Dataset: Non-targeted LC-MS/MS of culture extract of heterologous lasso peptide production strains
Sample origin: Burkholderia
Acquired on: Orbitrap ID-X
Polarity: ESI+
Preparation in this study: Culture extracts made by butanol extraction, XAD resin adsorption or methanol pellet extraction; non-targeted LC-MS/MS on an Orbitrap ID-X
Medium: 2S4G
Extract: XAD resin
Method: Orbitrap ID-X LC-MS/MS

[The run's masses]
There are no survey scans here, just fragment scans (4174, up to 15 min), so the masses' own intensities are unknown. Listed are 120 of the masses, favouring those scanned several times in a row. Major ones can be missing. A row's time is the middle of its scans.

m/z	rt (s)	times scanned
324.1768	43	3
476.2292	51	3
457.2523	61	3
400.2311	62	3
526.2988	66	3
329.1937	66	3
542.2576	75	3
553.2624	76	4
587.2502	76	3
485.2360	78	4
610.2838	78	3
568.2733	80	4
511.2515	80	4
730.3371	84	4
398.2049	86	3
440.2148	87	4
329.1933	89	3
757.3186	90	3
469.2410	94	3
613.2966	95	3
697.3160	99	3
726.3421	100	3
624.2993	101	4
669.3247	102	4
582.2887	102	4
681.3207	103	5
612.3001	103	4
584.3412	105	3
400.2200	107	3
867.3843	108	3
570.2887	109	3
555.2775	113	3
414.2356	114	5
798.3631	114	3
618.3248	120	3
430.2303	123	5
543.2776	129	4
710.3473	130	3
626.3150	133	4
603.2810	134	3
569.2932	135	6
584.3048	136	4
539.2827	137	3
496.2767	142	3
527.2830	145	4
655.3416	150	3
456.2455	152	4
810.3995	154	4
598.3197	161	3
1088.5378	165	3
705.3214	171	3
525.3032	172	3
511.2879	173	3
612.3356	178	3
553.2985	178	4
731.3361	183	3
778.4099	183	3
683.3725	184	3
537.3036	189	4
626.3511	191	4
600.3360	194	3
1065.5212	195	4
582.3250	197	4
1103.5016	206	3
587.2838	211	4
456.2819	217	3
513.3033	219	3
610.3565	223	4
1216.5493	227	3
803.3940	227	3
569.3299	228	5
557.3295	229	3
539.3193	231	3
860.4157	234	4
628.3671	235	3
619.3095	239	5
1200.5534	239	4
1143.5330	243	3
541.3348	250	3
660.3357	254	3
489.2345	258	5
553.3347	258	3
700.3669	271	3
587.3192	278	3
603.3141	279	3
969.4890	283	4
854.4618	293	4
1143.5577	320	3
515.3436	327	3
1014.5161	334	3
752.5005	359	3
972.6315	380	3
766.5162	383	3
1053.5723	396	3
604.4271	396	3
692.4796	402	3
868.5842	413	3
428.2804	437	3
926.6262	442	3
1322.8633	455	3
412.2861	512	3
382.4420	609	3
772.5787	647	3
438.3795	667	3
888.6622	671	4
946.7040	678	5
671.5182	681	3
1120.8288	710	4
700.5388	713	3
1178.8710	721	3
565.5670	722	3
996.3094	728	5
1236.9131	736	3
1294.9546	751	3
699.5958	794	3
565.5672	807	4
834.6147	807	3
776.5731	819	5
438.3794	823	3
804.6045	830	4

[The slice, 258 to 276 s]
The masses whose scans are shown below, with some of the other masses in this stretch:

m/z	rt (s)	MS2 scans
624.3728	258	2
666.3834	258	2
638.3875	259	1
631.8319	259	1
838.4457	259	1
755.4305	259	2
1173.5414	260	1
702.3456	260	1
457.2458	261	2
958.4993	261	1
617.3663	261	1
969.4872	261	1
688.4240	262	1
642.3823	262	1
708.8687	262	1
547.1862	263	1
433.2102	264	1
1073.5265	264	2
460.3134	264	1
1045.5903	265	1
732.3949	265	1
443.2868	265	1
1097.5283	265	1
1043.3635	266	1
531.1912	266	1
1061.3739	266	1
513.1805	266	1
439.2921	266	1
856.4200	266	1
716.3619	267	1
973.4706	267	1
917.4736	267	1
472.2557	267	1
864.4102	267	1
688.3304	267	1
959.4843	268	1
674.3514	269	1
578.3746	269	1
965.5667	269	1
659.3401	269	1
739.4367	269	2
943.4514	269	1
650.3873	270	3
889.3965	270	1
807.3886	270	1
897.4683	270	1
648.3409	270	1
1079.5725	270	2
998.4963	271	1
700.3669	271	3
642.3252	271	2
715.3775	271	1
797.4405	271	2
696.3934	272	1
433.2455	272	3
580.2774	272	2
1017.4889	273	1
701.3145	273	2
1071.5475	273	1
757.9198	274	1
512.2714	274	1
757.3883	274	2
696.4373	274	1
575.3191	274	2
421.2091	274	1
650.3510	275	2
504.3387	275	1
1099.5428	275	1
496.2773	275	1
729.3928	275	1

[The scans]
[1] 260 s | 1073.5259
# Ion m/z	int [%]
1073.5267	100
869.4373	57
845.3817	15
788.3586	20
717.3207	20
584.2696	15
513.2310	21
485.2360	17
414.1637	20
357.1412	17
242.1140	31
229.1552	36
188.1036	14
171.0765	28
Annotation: By mass alone: 171.0765 C7H11N2O3+.

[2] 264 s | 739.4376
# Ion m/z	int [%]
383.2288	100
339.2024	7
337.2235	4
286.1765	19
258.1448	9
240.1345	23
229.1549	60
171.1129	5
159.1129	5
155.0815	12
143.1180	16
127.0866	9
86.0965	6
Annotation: By mass alone: 171.1129 C8H15N2O2+, 143.1180 C7H15N2O+, 86.0965 C5H12N+.

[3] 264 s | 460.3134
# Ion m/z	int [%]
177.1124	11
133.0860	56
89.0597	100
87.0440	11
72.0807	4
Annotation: Tentatively OCCOCCOCCOCCOCCCCOCCOCCOCCOCCO or a related isomer (C20H42O10, [M+NH4]+). Class: Organooxygen compounds.
Annotated peaks:
87.0440: C4H7O2+
89.0597: C4H9O2+
133.0860: C6H13O3+
177.1124: C8H17O4+
Possible structures for C20H42O10 [M+NH4]+ (probability):
OCCOCCOCCOCCOCCCCOCCOCCOCCOCCO: 0.44
PEG-10EO, CCOCCOCCOCCOCCOCCOCCOCCOCCOCCO: 0.08
not listed: 0.48

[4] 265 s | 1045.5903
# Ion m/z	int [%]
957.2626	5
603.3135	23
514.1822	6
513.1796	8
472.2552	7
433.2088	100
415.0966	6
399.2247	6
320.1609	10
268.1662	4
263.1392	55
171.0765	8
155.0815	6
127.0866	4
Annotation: By mass alone: 171.0765 C7H11N2O3+.

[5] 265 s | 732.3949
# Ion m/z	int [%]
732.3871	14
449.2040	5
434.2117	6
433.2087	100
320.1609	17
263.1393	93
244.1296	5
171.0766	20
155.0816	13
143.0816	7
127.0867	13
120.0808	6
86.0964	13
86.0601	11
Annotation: By mass alone: 171.0766 C7H11N2O3+, 143.0816 C6H11N2O2+, 120.0808 C8H10N+, 86.0964 C5H12N+, 86.0601 C4H8NO+.

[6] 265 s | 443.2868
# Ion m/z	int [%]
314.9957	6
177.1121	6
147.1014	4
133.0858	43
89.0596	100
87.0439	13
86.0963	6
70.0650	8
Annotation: Elutes with scan 3, and the two masses fit one molecule, C20H42O10, as [M+NH4]+ there and [M+H]+ here. That would make the ion C20H43O10+.
Annotated peaks:
87.0439: C4H7O2+
89.0596: C4H9O2+
133.0858: C6H13O3+
147.1014: C7H15O3+
177.1121: C8H17O4+

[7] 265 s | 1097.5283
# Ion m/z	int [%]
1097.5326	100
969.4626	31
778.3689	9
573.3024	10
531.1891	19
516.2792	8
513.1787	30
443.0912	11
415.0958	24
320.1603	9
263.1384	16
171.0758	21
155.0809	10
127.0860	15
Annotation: By mass alone: 171.0758 C7H11N2O3+.

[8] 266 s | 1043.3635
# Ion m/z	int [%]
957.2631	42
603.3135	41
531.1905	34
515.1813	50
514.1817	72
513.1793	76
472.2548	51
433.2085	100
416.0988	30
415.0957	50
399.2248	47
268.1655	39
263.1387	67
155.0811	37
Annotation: No confident match or formula.

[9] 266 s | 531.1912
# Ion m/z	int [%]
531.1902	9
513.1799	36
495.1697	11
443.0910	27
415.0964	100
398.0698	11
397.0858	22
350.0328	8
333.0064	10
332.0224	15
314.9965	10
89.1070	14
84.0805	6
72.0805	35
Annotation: Losses from the precursor: H2O to 513.1799, 2 H2O to 495.1697. Ranked ion formulas (unconfirmed): C23H25F2N8O5+ 0.84; C25H31N4O7S+ 0.11. The first would be C23H24F2N8O5 as [M+H]+. Assuming C23H25F2N8O5+: fragment formulas: 513.1799 C23H23F2N8O4+, 495.1697 C23H21F2N8O3+, 443.0910 C19H13F2N6O5+, 415.0964 C18H13F2N6O4+, 398.0698 C18H10F2N5O4+, 397.0858 C18H11F2N6O3+, 350.0328 C13H6F2N5O5+, 89.1070 C4H13N2+, 84.0805 C5H10N+, 72.0805 C4H10N+.

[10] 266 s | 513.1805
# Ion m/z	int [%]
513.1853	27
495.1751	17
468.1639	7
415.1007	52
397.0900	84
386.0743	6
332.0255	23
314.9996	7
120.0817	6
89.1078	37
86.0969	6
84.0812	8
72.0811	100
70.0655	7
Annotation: By mass alone: 89.1078 C4H13N2+, 86.0969 C5H12N+, 84.0812 C5H10N+, 72.0811 C4H10N+, 70.0655 C4H8N+.

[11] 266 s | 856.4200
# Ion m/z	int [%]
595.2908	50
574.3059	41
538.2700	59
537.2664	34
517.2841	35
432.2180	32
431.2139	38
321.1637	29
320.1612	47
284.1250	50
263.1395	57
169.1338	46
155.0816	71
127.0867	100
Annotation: By mass alone: 169.1338 C9H17N2O+.

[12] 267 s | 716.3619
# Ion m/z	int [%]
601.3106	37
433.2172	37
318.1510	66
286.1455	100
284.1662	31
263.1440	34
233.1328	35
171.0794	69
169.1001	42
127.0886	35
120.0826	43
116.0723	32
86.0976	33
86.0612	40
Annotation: Likely formula C34H49N7O10 ([M+H]+, ion C34H50N7O10+). This scan alone may not settle the call.
Annotated peaks:
171.0794: C10H9N3+•
233.1328: C18H17+
263.1440: C19H19O+
286.1455: C20H18N2+•

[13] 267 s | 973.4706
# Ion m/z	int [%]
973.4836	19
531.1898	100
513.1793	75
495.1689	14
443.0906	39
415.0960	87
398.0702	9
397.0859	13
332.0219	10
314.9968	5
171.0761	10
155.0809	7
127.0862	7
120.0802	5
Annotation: By mass alone: 171.0761 C7H11N2O3+, 120.0802 C8H10N+.

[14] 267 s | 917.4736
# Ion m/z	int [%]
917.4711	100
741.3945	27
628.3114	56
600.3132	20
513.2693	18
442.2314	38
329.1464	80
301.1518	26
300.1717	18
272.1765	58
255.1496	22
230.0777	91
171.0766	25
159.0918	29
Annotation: By mass alone: 171.0766 C7H11N2O3+, 159.0918 C10H11N2+. Often a marker: 159.0918 (tryptophan immonium); isomers are possible.

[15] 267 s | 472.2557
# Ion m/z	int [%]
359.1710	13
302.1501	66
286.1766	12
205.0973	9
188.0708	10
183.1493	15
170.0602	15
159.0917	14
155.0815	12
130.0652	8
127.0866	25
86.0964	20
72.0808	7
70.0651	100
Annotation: Likely formula C24H33N5O5 ([M+H]+, ion C24H34N5O5+). Class: Polypeptides.
Annotated peaks:
70.0651: C4H8N+
72.0808: C4H10N+
86.0964: C5H12N+
130.0652: C9H8N+
159.0917: C10H11N2+
170.0602: C11H8NO+
183.1493: C10H19N2O+
188.0708: C11H10NO2+
205.0973: C11H13N2O2+
286.1766: C13H24N3O4+
302.1501: C16H20N3O3+
359.1710: C18H23N4O4+
Possible structures for C24H33N5O5 [M+H]+ (probability):
CC(C)CC(N)C(=O)NCC(=O)N1CCCC1C(=O)NC(Cc1c[nH]c2ccccc12)C(=O)O (in silico): 0.17
CCC(C)C(N)C(=O)NCC(=O)N1CCCC1C(=O)NC(Cc1c[nH]c2ccccc12)C(=O)O (in silico): 0.03
not listed: 0.80

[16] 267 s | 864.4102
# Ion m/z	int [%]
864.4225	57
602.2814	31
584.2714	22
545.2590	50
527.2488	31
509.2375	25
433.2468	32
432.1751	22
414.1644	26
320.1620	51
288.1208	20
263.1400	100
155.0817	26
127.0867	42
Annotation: No annotation.

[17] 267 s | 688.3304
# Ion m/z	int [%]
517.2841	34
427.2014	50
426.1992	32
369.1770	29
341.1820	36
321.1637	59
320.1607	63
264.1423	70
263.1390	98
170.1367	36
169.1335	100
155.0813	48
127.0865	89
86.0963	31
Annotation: By mass alone: 169.1335 C9H17N2O+, 86.0963 C5H12N+. Often a marker: 86.0963 (leucine or isoleucine immonium); isomers are possible.

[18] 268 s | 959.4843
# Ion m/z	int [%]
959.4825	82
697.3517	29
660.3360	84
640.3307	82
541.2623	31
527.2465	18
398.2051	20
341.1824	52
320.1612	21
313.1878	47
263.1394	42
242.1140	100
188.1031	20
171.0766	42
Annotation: Best ion formula, uncertain: C44H67N10O14+.
Annotated peaks:
171.0766: C7H11N2O3+
188.1031: C7H14N3O3+
263.1394: C14H19N2O3+
959.4825: C44H67N10O14+ precursor

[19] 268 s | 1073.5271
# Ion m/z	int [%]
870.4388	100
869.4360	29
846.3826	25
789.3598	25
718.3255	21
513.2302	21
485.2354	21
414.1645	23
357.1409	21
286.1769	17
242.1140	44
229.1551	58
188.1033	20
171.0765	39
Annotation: By mass alone: 171.0765 C7H11N2O3+.

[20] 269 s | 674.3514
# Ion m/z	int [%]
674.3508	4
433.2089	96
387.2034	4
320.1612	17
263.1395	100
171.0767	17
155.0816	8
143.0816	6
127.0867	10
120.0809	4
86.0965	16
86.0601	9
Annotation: Likely formula C32H47N7O9 ([M+H]+, ion C32H48N7O9+).
Annotated peaks:
86.0601: C4H8NO+
86.0965: C5H12N+
120.0809: C8H10N+
143.0816: C6H11N2O2+
171.0767: C7H11N2O3+
263.1395: C14H19N2O3+
387.2034: C20H27N4O4+
433.2089: C21H29N4O6+
674.3508: C32H48N7O9+ precursor

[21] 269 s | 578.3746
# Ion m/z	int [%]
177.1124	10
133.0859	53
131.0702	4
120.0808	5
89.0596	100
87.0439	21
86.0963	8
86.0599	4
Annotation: Likely formula C25H52O13 ([M+NH4]+, ion C25H56NO13+).
Annotated peaks:
87.0439: C4H7O2+
89.0596: C4H9O2+
131.0702: C6H11O3+
133.0859: C6H13O3+
177.1124: C8H17O4+

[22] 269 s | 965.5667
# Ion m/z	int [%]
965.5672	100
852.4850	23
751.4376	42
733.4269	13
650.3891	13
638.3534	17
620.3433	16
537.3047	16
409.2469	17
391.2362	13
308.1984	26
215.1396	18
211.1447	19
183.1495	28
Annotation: Likely formula C45H76N10O13 ([M+H]+, ion C45H77N10O13+).
Annotated peaks:
183.1495: C10H19N2O+
211.1447: C11H19N2O2+
215.1396: C10H19N2O3+
409.2469: C21H29N8O+
965.5672: C45H77N10O13+ precursor
Possible structures for C45H76N10O13 [M+H]+ (probability):
CCC(C)C(N)C(=O)N1CCCC1C(=O)N1CCCC1C(=O)NC(CC(C)C)C(=O)NC(C(=O)NC(CCC(N)=O)C(=O)NC(C(=O)N1CCCC1C(=O)NC(C(=O)O)C(C)C)C(C)O)C(C)O: 0.51
not listed: 0.49

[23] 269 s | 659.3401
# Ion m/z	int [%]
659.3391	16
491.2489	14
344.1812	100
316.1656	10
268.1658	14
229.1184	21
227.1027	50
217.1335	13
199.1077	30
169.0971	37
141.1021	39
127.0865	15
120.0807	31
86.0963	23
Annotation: Likely formula C32H46N6O9 ([M+H]+, ion C32H47N6O9+). Class: Carboxylic acids and derivatives.
Annotated peaks:
86.0963: C5H12N+
120.0807: C8H10N+
141.1021: C7H13N2O+
169.0971: C8H13N2O2+
199.1077: C9H15N2O3+
217.1335: C13H17N2O+
227.1027: C10H15N2O4+
229.1184: C10H17N2O4+
268.1658: C13H22N3O3+
316.1656: C17H22N3O3+
344.1812: C15H26N3O6+
491.2489: C24H35N4O7+
659.3391: C32H47N6O9+ precursor
Possible structures for C32H46N6O9 [M+H]+ (probability):
CC(N)C(=O)N1CCCC1C(=O)NC(Cc1ccccc1)C(=O)N1CCCC1C(=O)NC(CCC(=O)O)C(=O)NC(C(=O)O)C(C)C (in silico): 0.23
not listed: 0.77

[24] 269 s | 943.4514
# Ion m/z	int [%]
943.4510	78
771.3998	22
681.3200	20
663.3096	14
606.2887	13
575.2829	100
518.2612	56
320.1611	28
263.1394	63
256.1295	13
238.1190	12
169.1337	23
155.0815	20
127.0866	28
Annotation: By mass alone: 169.1337 C9H17N2O+.

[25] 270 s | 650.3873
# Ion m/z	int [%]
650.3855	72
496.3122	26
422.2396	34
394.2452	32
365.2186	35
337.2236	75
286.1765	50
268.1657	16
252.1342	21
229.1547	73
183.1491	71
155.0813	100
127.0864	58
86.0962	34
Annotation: Likely formula C31H51N7O8 ([M+H]+, ion C31H52N7O8+).
Annotated peaks:
86.0962: C5H12N+
183.1491: C10H19N2O+
229.1547: C11H21N2O3+
252.1342: C12H18N3O3+
268.1657: C13H22N3O3+
422.2396: C20H32N5O5+
496.3122: C24H42N5O6+
650.3855: C31H52N7O8+ precursor

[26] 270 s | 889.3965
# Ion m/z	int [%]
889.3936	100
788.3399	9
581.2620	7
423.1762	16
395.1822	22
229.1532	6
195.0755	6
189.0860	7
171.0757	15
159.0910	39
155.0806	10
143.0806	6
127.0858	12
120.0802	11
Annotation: By mass alone: 120.0802 C8H10N+. Often a marker: 120.0802 (phenylalanine immonium); isomers are possible.

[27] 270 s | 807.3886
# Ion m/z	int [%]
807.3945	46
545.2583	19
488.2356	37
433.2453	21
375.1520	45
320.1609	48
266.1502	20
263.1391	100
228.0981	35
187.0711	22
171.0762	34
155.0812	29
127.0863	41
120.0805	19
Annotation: Best ion formula, uncertain: C36H55N8O13+.
Annotated peaks:
120.0805: C8H10N+
171.0762: C7H11N2O3+
187.0711: C7H11N2O4+
228.0981: C9H14N3O4+
263.1391: C14H19N2O3+
266.1502: C13H20N3O3+
807.3945: C36H55N8O13+ precursor

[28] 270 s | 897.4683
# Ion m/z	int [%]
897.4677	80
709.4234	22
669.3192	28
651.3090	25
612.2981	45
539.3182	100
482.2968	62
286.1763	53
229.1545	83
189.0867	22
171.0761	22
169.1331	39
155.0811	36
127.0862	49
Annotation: By mass alone: 171.0761 C7H11N2O3+.

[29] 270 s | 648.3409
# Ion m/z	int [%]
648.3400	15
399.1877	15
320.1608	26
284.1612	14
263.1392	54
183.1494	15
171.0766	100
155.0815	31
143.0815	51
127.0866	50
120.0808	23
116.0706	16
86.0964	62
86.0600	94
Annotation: By mass alone: 171.0766 C7H11N2O3+, 143.0815 C6H11N2O2+, 120.0808 C8H10N+, 116.0706 C5H10NO2+, 86.0964 C5H12N+, 86.0600 C4H8NO+. Often a marker: 120.0808 (phenylalanine immonium), 86.0964 (leucine or isoleucine immonium); isomers are possible.

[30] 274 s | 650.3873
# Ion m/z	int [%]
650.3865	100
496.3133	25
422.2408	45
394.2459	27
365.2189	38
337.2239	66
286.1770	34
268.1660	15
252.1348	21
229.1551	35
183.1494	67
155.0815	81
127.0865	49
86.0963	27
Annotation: Likely formula C31H51N7O8 ([M+H]+, ion C31H52N7O8+).
Annotated peaks:
86.0963: C5H12N+
183.1494: C10H19N2O+
229.1551: C11H21N2O3+
252.1348: C12H18N3O3+
268.1660: C13H22N3O3+
337.2239: C17H29N4O3+
365.2189: C18H29N4O4+
394.2459: C19H32N5O4+
422.2408: C20H32N5O5+
496.3133: C24H42N5O6+
650.3865: C31H52N7O8+ precursor

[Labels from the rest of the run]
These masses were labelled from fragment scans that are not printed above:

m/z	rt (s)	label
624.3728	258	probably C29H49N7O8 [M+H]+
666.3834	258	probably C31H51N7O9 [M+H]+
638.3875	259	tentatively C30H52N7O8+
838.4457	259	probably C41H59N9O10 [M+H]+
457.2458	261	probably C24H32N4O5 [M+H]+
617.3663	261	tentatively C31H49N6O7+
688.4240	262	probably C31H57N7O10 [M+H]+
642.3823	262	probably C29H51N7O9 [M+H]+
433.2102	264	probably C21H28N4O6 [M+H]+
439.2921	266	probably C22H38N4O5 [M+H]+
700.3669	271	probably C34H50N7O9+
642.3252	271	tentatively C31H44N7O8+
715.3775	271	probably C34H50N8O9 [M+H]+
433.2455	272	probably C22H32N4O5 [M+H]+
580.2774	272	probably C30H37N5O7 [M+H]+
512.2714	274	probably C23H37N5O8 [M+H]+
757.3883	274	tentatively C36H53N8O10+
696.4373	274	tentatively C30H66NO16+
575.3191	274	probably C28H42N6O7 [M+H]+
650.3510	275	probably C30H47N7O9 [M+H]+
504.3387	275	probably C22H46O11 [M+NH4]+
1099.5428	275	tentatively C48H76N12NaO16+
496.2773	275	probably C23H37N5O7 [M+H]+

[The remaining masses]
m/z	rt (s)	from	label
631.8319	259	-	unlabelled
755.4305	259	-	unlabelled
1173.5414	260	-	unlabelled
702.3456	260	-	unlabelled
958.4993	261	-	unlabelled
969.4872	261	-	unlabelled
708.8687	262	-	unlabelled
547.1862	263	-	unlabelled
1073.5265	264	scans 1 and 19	unlabelled
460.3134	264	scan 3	tentatively OCCOCCOCCOCCOCCCCOCCOCCOCCOCCO or an isomer, C20H42O10 [M+NH4]+, usually a lab contaminant
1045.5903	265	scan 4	unlabelled
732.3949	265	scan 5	unlabelled
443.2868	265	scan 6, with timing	probably [M+H]+ of the molecule that gives 460.3134 (tentatively OCCOCCOCCOCCOCCCCOCCOCCOCCOCCO or an isomer), usually a lab contaminant
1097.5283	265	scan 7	unlabelled
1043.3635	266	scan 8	unlabelled
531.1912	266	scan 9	unlabelled
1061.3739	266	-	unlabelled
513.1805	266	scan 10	unlabelled
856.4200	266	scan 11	unlabelled
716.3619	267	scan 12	probably C34H49N7O10 [M+H]+
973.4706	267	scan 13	unlabelled
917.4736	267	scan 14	unlabelled
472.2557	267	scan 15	probably C24H33N5O5 [M+H]+
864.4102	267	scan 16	unlabelled
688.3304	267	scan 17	unlabelled
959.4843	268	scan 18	tentatively C44H67N10O14+
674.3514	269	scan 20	probably C32H47N7O9 [M+H]+
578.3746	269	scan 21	probably C25H52O13 [M+NH4]+
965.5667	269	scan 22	probably C45H76N10O13 [M+H]+
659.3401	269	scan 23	probably C32H46N6O9 [M+H]+
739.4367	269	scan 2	unlabelled
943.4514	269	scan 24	unlabelled
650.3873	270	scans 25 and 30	probably C31H51N7O8 [M+H]+
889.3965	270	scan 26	unlabelled
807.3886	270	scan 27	tentatively C36H55N8O13+
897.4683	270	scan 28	unlabelled
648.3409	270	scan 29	unlabelled
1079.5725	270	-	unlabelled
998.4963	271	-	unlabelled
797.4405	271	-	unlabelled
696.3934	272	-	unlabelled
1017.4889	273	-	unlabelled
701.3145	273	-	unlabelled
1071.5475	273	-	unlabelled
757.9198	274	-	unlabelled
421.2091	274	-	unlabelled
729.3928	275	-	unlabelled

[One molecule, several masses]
- At 264 s, 2 masses probably come from one molecule, tentatively OCCOCCOCCOCCOCCCCOCCOCCOCCOCCO or an isomer (C20H42O10), usually a lab contaminant: 460.3134 [M+NH4]+ and 443.2868 [M+H]+.